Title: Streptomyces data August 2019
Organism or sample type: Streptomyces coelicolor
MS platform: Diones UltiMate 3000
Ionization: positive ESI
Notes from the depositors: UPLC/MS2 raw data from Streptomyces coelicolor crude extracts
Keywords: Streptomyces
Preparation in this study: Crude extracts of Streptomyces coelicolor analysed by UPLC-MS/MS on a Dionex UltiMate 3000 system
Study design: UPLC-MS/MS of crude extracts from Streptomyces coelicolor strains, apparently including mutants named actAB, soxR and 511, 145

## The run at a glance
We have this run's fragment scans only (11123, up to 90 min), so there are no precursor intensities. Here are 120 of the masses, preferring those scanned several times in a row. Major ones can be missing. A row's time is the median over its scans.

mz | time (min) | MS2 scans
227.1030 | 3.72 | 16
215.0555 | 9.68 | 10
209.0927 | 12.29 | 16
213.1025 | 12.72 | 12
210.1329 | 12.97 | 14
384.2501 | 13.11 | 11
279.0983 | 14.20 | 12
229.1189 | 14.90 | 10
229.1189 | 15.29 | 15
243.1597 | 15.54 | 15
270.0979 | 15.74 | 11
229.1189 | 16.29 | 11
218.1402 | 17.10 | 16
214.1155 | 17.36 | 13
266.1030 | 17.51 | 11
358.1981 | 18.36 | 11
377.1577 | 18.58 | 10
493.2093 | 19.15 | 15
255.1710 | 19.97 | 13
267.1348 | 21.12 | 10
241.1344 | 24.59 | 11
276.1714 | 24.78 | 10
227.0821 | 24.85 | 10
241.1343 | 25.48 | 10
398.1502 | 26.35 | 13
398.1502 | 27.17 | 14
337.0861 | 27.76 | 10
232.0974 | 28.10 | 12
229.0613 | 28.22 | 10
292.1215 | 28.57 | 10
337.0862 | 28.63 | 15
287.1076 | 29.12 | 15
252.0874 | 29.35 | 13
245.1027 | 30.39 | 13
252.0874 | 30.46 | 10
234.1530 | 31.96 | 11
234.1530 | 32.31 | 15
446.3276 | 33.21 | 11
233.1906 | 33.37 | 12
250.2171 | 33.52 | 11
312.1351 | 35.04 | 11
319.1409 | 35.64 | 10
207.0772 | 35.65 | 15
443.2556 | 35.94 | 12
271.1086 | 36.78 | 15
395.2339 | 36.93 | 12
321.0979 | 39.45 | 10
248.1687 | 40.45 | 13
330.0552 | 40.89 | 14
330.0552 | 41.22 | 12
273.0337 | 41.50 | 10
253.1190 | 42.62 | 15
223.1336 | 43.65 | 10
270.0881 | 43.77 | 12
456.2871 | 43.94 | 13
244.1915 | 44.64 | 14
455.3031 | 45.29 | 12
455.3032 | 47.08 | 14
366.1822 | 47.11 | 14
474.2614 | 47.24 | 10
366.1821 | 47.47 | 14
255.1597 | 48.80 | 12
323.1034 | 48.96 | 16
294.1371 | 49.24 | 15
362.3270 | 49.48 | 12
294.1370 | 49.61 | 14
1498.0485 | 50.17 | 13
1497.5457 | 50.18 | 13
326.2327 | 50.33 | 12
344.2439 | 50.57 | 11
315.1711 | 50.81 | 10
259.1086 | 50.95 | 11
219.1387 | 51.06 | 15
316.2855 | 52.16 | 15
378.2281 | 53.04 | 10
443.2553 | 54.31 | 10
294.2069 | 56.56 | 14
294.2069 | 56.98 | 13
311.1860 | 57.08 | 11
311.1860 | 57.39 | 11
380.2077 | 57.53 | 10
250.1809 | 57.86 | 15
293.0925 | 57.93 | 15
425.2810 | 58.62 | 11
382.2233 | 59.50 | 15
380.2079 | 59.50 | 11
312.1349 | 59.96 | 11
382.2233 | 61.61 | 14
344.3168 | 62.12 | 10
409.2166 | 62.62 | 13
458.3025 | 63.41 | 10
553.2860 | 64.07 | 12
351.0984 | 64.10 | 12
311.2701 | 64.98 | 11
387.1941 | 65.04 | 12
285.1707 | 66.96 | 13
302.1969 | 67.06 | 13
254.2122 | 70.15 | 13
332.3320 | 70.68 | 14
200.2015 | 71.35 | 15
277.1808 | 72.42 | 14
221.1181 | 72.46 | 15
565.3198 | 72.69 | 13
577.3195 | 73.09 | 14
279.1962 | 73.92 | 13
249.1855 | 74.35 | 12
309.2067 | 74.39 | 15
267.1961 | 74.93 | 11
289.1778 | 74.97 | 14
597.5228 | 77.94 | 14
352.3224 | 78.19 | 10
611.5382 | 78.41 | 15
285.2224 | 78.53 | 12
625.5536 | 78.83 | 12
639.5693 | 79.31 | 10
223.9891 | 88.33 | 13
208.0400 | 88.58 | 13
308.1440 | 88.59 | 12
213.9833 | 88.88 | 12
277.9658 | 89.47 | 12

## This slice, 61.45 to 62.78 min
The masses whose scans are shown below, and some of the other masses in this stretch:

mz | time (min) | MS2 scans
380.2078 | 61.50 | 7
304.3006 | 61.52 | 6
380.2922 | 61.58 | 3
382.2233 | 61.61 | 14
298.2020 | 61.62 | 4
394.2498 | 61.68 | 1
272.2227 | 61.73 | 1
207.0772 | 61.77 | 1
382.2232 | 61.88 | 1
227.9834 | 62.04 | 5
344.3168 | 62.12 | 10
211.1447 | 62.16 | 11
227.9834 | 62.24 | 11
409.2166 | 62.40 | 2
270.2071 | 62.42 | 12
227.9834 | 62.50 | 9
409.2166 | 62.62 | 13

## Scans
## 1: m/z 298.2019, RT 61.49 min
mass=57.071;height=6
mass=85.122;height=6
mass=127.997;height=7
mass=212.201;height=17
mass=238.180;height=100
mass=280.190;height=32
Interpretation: Likely formula C16H27NO4 ([M+H]+, ion C16H28NO4+).
Assigned peaks:
  280.190 C16H26NO3+ (loss of H2O)
  238.180 C14H24NO2+ (loss of C2H4O2)
  212.201 C13H26NO+ (loss of C3H2O3)

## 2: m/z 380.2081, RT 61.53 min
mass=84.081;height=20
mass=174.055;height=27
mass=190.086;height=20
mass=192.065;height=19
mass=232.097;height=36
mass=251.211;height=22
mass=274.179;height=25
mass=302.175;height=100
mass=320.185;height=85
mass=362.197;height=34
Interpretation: Likely formula C20H29NO6 ([M+H]+, ion C20H30NO6+).
Assigned peaks:
  362.197 C20H28NO5+ (loss of H2O)
  320.185 C18H26NO4+ (loss of C2H4O2)
  302.175 C18H24NO3+ (loss of C2H6O3)
  232.097 C13H14NO3+ (loss of C7H16O3)
  192.065 C10H10NO3+ (loss of C10H20O3)
  190.086 C11H12NO2+ (loss of C9H18O4)
  174.055 C10H8NO2+
  84.081 C5H10N+

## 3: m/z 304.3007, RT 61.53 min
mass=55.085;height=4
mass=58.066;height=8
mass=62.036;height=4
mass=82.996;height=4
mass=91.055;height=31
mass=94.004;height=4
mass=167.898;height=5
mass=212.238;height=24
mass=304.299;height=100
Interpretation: Ion formula C21H38N+; adduct and structure open. This scan alone may not settle the call.
Assigned peaks:
  304.299 precursor
  212.238 C14H30N+ (loss of C7H8)
  91.055 C7H7+
  58.066 C3H8N+

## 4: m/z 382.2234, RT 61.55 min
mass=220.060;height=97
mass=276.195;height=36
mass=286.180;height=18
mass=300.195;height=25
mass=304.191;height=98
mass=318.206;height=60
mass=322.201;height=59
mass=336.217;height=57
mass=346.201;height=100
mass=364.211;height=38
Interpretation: Likely formula C20H31NO6 ([M+H]+, ion C20H32NO6+).
Assigned peaks:
  346.201 C20H28NO4+ (loss of 2 H2O)
  336.217 C19H30NO4+ (loss of CH2O2)
  322.201 C18H28NO4+ (loss of C2H4O2)
  318.206 C19H28NO3+ (loss of CH2O2 + H2O)
  304.191 C18H26NO3+ (loss of C2H6O3)
  286.180 C18H24NO2+
  276.195 C17H26NO2+ (loss of C3H6O4)

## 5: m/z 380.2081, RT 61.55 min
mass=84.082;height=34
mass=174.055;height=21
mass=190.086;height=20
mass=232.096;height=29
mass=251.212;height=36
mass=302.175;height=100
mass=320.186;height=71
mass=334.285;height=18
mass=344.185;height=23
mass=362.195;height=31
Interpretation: Likely formula C20H29NO6 ([M+H]+, ion C20H30NO6+).
Assigned peaks:
  320.186 C18H26NO4+ (loss of C2H4O2)
  302.175 C18H24NO3+ (loss of C2H6O3)
  190.086 C11H12NO2+ (loss of C9H18O4)
  174.055 C10H8NO2+
  84.082 C5H10N+

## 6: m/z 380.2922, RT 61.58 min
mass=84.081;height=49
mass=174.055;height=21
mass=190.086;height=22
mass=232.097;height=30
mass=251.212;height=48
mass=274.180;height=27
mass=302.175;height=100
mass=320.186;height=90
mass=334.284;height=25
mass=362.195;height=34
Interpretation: Ion formula C21H38N3O3+; adduct and structure open. This scan alone may not settle the call. Some main peaks are unassigned, so the spectrum may be mixed.

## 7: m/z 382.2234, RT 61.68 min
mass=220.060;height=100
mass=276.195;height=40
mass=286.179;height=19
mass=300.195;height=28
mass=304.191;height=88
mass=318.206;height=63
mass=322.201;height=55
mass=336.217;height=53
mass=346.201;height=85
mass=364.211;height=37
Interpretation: Likely formula C20H31NO6 ([M+H]+, ion C20H32NO6+).
Assigned peaks:
  346.201 C20H28NO4+ (loss of 2 H2O)
  336.217 C19H30NO4+ (loss of CH2O2)
  322.201 C18H28NO4+ (loss of C2H4O2)
  304.191 C18H26NO3+ (loss of C2H6O3)
  276.195 C17H26NO2+ (loss of C3H6O4)

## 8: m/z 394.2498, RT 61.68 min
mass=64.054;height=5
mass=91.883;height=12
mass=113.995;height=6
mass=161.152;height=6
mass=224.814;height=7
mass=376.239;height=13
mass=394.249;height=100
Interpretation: Tentative composition C24H32N3O2+.

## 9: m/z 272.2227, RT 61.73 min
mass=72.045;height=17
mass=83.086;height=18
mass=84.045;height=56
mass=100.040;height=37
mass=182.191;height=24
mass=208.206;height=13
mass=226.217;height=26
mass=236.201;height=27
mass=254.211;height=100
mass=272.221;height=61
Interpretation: Likely formula C15H29NO3 ([M+H]+, ion C15H30NO3+).
Assigned peaks:
  272.221 precursor
  254.211 C15H28NO2+ (loss of H2O)
  236.201 C15H26NO+ (loss of 2 H2O)
  226.217 C14H28NO+ (loss of CH2O2)
  208.206 C14H26N+ (loss of CH2O2 + H2O)
  182.191 C12H24N+ (loss of C3H6O3)
  100.040 C4H6NO2+ (loss of C11H24O)
  84.045 C4H6NO+ (loss of C11H24O2)
  83.086 C6H11+ (loss of C9H19NO3)
  72.045 C3H6NO+

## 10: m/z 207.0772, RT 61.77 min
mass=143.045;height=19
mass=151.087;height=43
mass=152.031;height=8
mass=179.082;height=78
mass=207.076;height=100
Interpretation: Tentative composition C10H11N2O3+.
Assigned peaks:
  207.076 precursor
  179.082 C9H11N2O2+ (loss of CO)
  151.087 C8H11N2O+ (loss of C2O2)
  143.045 C5H7N2O3+ (loss of C5H4)

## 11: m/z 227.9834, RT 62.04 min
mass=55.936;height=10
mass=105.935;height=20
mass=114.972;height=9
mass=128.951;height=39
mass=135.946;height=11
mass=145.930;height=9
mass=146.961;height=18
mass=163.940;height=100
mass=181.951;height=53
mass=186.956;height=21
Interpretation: Likely inorganic or metal-containing ion.

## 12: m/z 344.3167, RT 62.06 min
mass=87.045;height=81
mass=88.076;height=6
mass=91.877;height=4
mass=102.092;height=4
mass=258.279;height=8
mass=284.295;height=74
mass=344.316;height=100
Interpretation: Likely formula C20H41NO3 ([M+H]+, ion C20H42NO3+).
Possible structures for C20H41NO3 [M+H]+ (probability):
  CCCCCCCCCCCCCCN(CCO)CCOC(C)=O (in silico) (0.19)
  not listed (0.81)
Assigned peaks:
  344.316 precursor
  284.295 C18H38NO+ (loss of C2H4O2)
  258.279 C16H36NO+ (loss of C4H6O2)
  102.092 C5H12NO+
  88.076 C4H10NO+
  87.045 C4H7O2+

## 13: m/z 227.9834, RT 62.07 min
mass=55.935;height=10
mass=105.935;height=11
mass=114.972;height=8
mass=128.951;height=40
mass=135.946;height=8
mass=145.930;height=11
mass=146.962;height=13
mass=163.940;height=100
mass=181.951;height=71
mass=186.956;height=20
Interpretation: Likely inorganic or metal-containing ion.

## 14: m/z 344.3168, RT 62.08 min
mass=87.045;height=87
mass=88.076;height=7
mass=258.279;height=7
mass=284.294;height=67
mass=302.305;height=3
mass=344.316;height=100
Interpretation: Likely formula C20H41NO3 ([M+H]+, ion C20H42NO3+).
Possible structures for C20H41NO3 [M+H]+ (probability):
  CCCCCCCCCCCCCCN(CCO)CCOC(C)=O (in silico) (0.19)
  not listed (0.81)
Assigned peaks:
  344.316 precursor
  284.294 C18H38NO+ (loss of C2H4O2)
  258.279 C16H36NO+ (loss of C4H6O2)
  88.076 C4H10NO+
  87.045 C4H7O2+

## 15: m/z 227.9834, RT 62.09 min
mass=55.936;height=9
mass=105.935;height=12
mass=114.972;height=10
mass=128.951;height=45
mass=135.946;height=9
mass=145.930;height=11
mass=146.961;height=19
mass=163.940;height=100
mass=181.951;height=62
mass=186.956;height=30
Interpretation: Likely inorganic or metal-containing ion.

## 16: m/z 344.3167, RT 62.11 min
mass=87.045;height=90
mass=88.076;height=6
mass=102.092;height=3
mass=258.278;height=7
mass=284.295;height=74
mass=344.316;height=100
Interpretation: Likely formula C20H41NO3 ([M+H]+, ion C20H42NO3+).
Possible structures for C20H41NO3 [M+H]+ (probability):
  CCCCCCCCCCCCCCN(CCO)CCOC(C)=O (in silico) (0.19)
  not listed (0.81)
Assigned peaks:
  344.316 precursor
  284.295 C18H38NO+ (loss of C2H4O2)
  88.076 C4H10NO+
  87.045 C4H7O2+

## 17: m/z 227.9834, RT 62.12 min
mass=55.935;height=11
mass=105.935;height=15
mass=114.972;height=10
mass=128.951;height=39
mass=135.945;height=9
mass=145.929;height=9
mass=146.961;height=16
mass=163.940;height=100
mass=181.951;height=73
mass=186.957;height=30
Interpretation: Likely inorganic or metal-containing ion.

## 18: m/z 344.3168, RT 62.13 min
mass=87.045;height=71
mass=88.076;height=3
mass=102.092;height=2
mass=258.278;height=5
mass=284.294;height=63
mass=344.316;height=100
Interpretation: Likely formula C20H41NO3 ([M+H]+, ion C20H42NO3+).
Possible structures for C20H41NO3 [M+H]+ (probability):
  CCCCCCCCCCCCCCN(CCO)CCOC(C)=O (in silico) (0.19)
  not listed (0.81)
Assigned peaks:
  344.316 precursor
  284.294 C18H38NO+ (loss of C2H4O2)
  88.076 C4H10NO+
  87.045 C4H7O2+

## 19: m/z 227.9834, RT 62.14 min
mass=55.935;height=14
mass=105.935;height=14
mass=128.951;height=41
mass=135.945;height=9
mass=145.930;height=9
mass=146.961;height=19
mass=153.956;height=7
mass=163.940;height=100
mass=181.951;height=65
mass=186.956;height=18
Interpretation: Likely inorganic or metal-containing ion.

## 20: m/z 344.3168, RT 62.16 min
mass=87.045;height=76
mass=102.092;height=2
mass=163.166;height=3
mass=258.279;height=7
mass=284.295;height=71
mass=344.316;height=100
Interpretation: Likely formula C20H41NO3 ([M+H]+, ion C20H42NO3+).
Possible structures for C20H41NO3 [M+H]+ (probability):
  CCCCCCCCCCCCCCN(CCO)CCOC(C)=O (in silico) (0.19)
  not listed (0.81)
Assigned peaks:
  344.316 precursor
  284.295 C18H38NO+ (loss of C2H4O2)
  258.279 C16H36NO+ (loss of C4H6O2)
  87.045 C4H7O2+

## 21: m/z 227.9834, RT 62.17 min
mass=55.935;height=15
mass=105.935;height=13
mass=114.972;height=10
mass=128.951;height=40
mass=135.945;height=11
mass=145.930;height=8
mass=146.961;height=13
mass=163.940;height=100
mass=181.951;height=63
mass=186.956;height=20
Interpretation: Likely inorganic or metal-containing ion.

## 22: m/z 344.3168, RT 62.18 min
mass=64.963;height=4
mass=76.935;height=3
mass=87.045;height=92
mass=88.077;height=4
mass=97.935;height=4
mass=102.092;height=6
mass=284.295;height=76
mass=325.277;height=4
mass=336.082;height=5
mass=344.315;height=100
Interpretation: Likely formula C20H41NO3 ([M+H]+, ion C20H42NO3+).
Possible structures for C20H41NO3 [M+H]+ (probability):
  CCCCCCCCCCCCCCN(CCO)CCOC(C)=O (in silico) (0.19)
  not listed (0.81)
Assigned peaks:
  344.315 precursor
  284.295 C18H38NO+ (loss of C2H4O2)
  102.092 C5H12NO+
  88.077 C4H10NO+
  87.045 C4H7O2+

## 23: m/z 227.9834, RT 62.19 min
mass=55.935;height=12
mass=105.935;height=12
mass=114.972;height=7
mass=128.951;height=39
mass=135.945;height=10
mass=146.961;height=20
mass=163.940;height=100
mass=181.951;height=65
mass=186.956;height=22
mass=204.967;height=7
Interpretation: Likely inorganic or metal-containing ion.

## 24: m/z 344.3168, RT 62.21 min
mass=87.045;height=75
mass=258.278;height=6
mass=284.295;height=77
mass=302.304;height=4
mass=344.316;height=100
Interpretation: Likely formula C20H41NO3 ([M+H]+, ion C20H42NO3+).
Possible structures for C20H41NO3 [M+H]+ (probability):
  CCCCCCCCCCCCCCN(CCO)CCOC(C)=O (in silico) (0.19)
  not listed (0.81)
Assigned peaks:
  344.316 precursor
  284.295 C18H38NO+ (loss of C2H4O2)
  87.045 C4H7O2+

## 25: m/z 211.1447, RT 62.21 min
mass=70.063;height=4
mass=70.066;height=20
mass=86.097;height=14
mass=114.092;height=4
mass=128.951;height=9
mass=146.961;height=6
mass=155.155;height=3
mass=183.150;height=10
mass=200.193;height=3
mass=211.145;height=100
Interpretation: Likely formula C11H18N2O2 ([M+H]+, ion C11H19N2O2+).
Possible structures for C11H18N2O2 [M+H]+ (probability):
  Cyclo(proline-leucine), CC(C)CC1NC(=O)C2CCCN2C1=O (0.35)
  not listed (0.65)
Assigned peaks:
  211.145 precursor
  183.150 C10H19N2O+ (loss of CO)
  155.155 C9H19N2+ (loss of C2O2)
  114.092 C6H12NO+ (loss of C5H7NO)
  86.097 C5H12N+ (loss of C6H7NO2)
  70.066 C4H8N+ (loss of C7H11NO2)

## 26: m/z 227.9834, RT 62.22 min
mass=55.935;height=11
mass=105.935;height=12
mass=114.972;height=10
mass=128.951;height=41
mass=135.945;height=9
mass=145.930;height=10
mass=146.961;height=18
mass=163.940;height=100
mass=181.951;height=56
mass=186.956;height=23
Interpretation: Likely inorganic or metal-containing ion.

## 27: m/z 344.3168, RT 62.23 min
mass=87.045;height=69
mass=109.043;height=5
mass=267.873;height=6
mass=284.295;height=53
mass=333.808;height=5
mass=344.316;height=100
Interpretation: Likely formula C20H41NO3 ([M+H]+, ion C20H42NO3+).
Assigned peaks:
  344.316 precursor
  284.295 C18H38NO+ (loss of C2H4O2)
  87.045 C4H7O2+

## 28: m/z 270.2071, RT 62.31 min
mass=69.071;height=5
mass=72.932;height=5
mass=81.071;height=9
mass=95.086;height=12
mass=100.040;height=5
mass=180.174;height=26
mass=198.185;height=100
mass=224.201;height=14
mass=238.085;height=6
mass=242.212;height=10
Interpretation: Ion formula C15H28NO3+; adduct and structure open.
Possible structures for C15H27NO3 [M+H]+ (probability):
  12-(prop-2-enoylamino)dodecanoic acid, C=CC(=O)NCCCCCCCCCCCC(=O)O (0.44)
  not listed (0.56)
Assigned peaks:
  242.212 C14H28NO2+ (loss of CO)
  224.201 C14H26NO+ (loss of CH2O2)
  198.185 C12H24NO+ (loss of C3H4O2)
  180.174 C12H22N+ (loss of C3H6O3)
  100.040 C4H6NO2+ (loss of C11H22O)
  95.086 C7H11+ (loss of C8H17NO3)
  81.071 C6H9+ (loss of C9H19NO3)
  69.071 C5H9+

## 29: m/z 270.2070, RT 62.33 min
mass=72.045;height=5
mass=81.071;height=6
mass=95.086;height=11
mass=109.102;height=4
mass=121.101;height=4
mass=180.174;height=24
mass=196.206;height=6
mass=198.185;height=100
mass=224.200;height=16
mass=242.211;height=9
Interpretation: Ion formula C15H28NO3+; adduct and structure open.
Possible structures for C15H27NO3 [M+H]+ (probability):
  12-(prop-2-enoylamino)dodecanoic acid, C=CC(=O)NCCCCCCCCCCCC(=O)O (0.44)
  not listed (0.56)
Assigned peaks:
  242.211 C14H28NO2+ (loss of CO)
  224.200 C14H26NO+ (loss of CH2O2)
  198.185 C12H24NO+ (loss of C3H4O2)
  196.206 C13H26N+ (loss of C2H2O3)
  180.174 C12H22N+ (loss of C3H6O3)
  121.101 C9H13+ (loss of C6H15NO3)
  109.102 C8H13+ (loss of C7H15NO3)
  95.086 C7H11+ (loss of C8H17NO3)
  81.071 C6H9+ (loss of C9H19NO3)
  72.045 C3H6NO+ (loss of C12H22O2)

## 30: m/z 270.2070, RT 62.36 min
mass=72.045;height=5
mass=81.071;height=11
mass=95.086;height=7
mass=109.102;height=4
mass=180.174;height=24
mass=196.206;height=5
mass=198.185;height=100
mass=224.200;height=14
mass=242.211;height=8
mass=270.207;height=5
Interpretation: Ion formula C15H28NO3+; adduct and structure open.
Possible structures for C15H27NO3 [M+H]+ (probability):
  12-(prop-2-enoylamino)dodecanoic acid, C=CC(=O)NCCCCCCCCCCCC(=O)O (0.44)
  not listed (0.56)
Assigned peaks:
  270.207 precursor
  242.211 C14H28NO2+ (loss of CO)
  224.200 C14H26NO+ (loss of CH2O2)
  198.185 C12H24NO+ (loss of C3H4O2)
  196.206 C13H26N+ (loss of C2H2O3)
  180.174 C12H22N+ (loss of C3H6O3)
  109.102 C8H13+ (loss of C7H15NO3)
  95.086 C7H11+ (loss of C8H17NO3)
  81.071 C6H9+ (loss of C9H19NO3)
  72.045 C3H6NO+ (loss of C12H22O2)

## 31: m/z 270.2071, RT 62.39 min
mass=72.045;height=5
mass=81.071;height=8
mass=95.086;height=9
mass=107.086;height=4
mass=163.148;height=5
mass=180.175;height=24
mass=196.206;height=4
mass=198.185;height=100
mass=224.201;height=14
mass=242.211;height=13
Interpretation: Ion formula C15H28NO3+; adduct and structure open.
Possible structures for C15H27NO3 [M+H]+ (probability):
  12-(prop-2-enoylamino)dodecanoic acid, C=CC(=O)NCCCCCCCCCCCC(=O)O (0.44)
  not listed (0.56)
Assigned peaks:
  242.211 C14H28NO2+ (loss of CO)
  224.201 C14H26NO+ (loss of CH2O2)
  198.185 C12H24NO+ (loss of C3H4O2)
  196.206 C13H26N+ (loss of C2H2O3)
  180.175 C12H22N+ (loss of C3H6O3)
  163.148 C12H19+ (loss of C3H9NO3)
  107.086 C8H11+ (loss of C7H17NO3)
  95.086 C7H11+ (loss of C8H17NO3)
  81.071 C6H9+ (loss of C9H19NO3)

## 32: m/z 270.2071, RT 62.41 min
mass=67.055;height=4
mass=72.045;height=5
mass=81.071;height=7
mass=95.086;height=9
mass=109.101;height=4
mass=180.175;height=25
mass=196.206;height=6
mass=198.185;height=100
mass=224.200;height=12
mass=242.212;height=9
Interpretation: Ion formula C15H28NO3+; adduct and structure open.
Possible structures for C15H27NO3 [M+H]+ (probability):
  12-(prop-2-enoylamino)dodecanoic acid, C=CC(=O)NCCCCCCCCCCCC(=O)O (0.44)
  not listed (0.56)
Assigned peaks:
  242.212 C14H28NO2+ (loss of CO)
  224.200 C14H26NO+ (loss of CH2O2)
  198.185 C12H24NO+ (loss of C3H4O2)
  196.206 C13H26N+ (loss of C2H2O3)
  180.175 C12H22N+ (loss of C3H6O3)
  109.101 C8H13+ (loss of C7H15NO3)
  95.086 C7H11+ (loss of C8H17NO3)
  81.071 C6H9+ (loss of C9H19NO3)
  72.045 C3H6NO+ (loss of C12H22O2)

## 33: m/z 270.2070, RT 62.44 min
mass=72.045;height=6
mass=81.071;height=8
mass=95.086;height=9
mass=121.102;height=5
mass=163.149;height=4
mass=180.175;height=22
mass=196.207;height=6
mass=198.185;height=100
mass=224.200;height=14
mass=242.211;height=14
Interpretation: Ion formula C15H28NO3+; adduct and structure open.
Possible structures for C15H27NO3 [M+H]+ (probability):
  12-(prop-2-enoylamino)dodecanoic acid, C=CC(=O)NCCCCCCCCCCCC(=O)O (0.44)
  not listed (0.56)
Assigned peaks:
  242.211 C14H28NO2+ (loss of CO)
  224.200 C14H26NO+ (loss of CH2O2)
  198.185 C12H24NO+ (loss of C3H4O2)
  196.207 C13H26N+ (loss of C2H2O3)
  180.175 C12H22N+ (loss of C3H6O3)
  163.149 C12H19+ (loss of C3H9NO3)
  121.102 C9H13+ (loss of C6H15NO3)
  95.086 C7H11+ (loss of C8H17NO3)
  81.071 C6H9+ (loss of C9H19NO3)
  72.045 C3H6NO+ (loss of C12H22O2)

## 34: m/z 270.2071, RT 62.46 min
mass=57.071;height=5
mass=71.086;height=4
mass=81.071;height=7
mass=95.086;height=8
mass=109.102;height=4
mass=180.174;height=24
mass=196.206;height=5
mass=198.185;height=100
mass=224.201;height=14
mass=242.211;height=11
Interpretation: Ion formula C15H28NO3+; adduct and structure open.
Possible structures for C15H27NO3 [M+H]+ (probability):
  12-(prop-2-enoylamino)dodecanoic acid, C=CC(=O)NCCCCCCCCCCCC(=O)O (0.44)
  not listed (0.56)
Assigned peaks:
  242.211 C14H28NO2+ (loss of CO)
  224.201 C14H26NO+ (loss of CH2O2)
  198.185 C12H24NO+ (loss of C3H4O2)
  196.206 C13H26N+ (loss of C2H2O3)
  180.174 C12H22N+ (loss of C3H6O3)
  109.102 C8H13+ (loss of C7H15NO3)
  95.086 C7H11+ (loss of C8H17NO3)
  81.071 C6H9+ (loss of C9H19NO3)
  71.086 C5H11+ (loss of C10H17NO3)
  57.071 C4H9+

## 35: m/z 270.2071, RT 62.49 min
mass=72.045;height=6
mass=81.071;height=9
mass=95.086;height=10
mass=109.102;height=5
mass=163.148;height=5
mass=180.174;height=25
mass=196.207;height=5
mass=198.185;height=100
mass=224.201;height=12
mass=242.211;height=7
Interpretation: Ion formula C15H28NO3+; adduct and structure open.
Possible structures for C15H27NO3 [M+H]+ (probability):
  12-(prop-2-enoylamino)dodecanoic acid, C=CC(=O)NCCCCCCCCCCCC(=O)O (0.44)
  not listed (0.56)
Assigned peaks:
  242.211 C14H28NO2+ (loss of CO)
  224.201 C14H26NO+ (loss of CH2O2)
  198.185 C12H24NO+ (loss of C3H4O2)
  196.207 C13H26N+ (loss of C2H2O3)
  180.174 C12H22N+ (loss of C3H6O3)
  163.148 C12H19+ (loss of C3H9NO3)
  109.102 C8H13+ (loss of C7H15NO3)
  95.086 C7H11+ (loss of C8H17NO3)
  81.071 C6H9+ (loss of C9H19NO3)
  72.045 C3H6NO+ (loss of C12H22O2)

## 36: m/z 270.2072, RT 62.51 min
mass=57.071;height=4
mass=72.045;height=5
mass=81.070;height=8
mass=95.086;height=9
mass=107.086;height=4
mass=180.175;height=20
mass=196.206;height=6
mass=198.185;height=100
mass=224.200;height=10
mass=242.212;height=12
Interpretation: Ion formula C15H28NO3+; adduct and structure open.
Possible structures for C15H27NO3 [M+H]+ (probability):
  12-(prop-2-enoylamino)dodecanoic acid, C=CC(=O)NCCCCCCCCCCCC(=O)O (0.44)
  not listed (0.56)
Assigned peaks:
  242.212 C14H28NO2+ (loss of CO)
  198.185 C12H24NO+ (loss of C3H4O2)
  196.206 C13H26N+ (loss of C2H2O3)
  180.175 C12H22N+ (loss of C3H6O3)
  107.086 C8H11+ (loss of C7H17NO3)
  95.086 C7H11+ (loss of C8H17NO3)
  81.070 C6H9+ (loss of C9H19NO3)
  72.045 C3H6NO+ (loss of C12H22O2)
  57.071 C4H9+

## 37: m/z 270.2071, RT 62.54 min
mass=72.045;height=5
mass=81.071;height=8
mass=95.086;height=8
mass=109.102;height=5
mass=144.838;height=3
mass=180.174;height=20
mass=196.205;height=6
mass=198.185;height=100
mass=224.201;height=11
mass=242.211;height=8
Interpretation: Ion formula C15H28NO3+; adduct and structure open.
Possible structures for C15H27NO3 [M+H]+ (probability):
  12-(prop-2-enoylamino)dodecanoic acid, C=CC(=O)NCCCCCCCCCCCC(=O)O (0.44)
  not listed (0.56)
Assigned peaks:
  242.211 C14H28NO2+ (loss of CO)
  224.201 C14H26NO+ (loss of CH2O2)
  198.185 C12H24NO+ (loss of C3H4O2)
  196.205 C13H26N+ (loss of C2H2O3)
  180.174 C12H22N+ (loss of C3H6O3)
  109.102 C8H13+ (loss of C7H15NO3)
  95.086 C7H11+ (loss of C8H17NO3)
  81.071 C6H9+ (loss of C9H19NO3)
  72.045 C3H6NO+ (loss of C12H22O2)

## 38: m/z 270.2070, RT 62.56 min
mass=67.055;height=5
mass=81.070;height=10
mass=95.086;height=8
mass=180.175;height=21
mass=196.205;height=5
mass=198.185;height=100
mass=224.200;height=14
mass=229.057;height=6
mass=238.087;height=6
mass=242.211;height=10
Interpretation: Ion formula C15H28NO3+; adduct and structure open.
Possible structures for C15H27NO3 [M+H]+ (probability):
  12-(prop-2-enoylamino)dodecanoic acid, C=CC(=O)NCCCCCCCCCCCC(=O)O (0.44)
  not listed (0.56)
Assigned peaks:
  242.211 C14H28NO2+ (loss of CO)
  224.200 C14H26NO+ (loss of CH2O2)
  198.185 C12H24NO+ (loss of C3H4O2)
  196.205 C13H26N+ (loss of C2H2O3)
  180.175 C12H22N+ (loss of C3H6O3)
  95.086 C7H11+ (loss of C8H17NO3)
  81.070 C6H9+ (loss of C9H19NO3)
  67.055 C5H7+

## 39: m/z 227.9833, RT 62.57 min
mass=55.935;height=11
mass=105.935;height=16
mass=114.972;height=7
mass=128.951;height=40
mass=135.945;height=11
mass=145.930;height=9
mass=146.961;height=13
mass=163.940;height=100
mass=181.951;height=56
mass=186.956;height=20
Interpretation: Likely inorganic or metal-containing ion.

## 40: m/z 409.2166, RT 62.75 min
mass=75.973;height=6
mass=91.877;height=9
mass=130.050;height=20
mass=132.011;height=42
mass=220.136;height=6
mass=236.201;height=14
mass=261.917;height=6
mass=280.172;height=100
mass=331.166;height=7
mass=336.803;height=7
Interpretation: Tentative composition C21H33N2O4S+.
Assigned peaks:
  331.166 C18H23N2O4+
  280.172 C16H26NOS+ (loss of C5H7NO3)
  236.201 C15H26NO+ (loss of C6H7NO3S)
  220.136 C10H22NO2S+ (loss of C11H11NO2)
  132.011 C4H6NO2S+
  130.050 C5H8NO3+

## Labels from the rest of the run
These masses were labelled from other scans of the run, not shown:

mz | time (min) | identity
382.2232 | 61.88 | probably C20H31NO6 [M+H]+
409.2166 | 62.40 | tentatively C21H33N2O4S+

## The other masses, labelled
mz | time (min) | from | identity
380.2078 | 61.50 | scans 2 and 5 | probably C20H29NO6 [M+H]+
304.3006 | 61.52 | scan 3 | probably C21H38N+
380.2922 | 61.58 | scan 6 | probably C21H38N3O3+ (the spectrum may be mixed)
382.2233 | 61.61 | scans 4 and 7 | probably C20H31NO6 [M+H]+
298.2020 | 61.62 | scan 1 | probably C16H27NO4 [M+H]+
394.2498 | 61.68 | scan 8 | tentatively C24H32N3O2+
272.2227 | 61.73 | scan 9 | probably C15H29NO3 [M+H]+
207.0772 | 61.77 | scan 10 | tentatively C10H11N2O3+
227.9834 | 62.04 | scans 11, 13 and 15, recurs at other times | probably an inorganic or metal-containing ion (perhaps background, or a peak's tail)
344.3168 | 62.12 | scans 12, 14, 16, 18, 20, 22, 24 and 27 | probably C20H41NO3 [M+H]+
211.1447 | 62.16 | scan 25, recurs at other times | probably C11H18N2O2 [M+H]+ (perhaps background, or a peak's tail)
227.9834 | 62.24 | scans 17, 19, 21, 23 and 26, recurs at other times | probably an inorganic or metal-containing ion (perhaps background, or a peak's tail)
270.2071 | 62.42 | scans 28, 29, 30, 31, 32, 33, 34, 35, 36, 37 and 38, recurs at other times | C15H28NO3+ (perhaps background, or a peak's tail)
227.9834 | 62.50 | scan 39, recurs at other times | probably an inorganic or metal-containing ion (perhaps background, or a peak's tail)
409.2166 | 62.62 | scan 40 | tentatively C21H33N2O4S+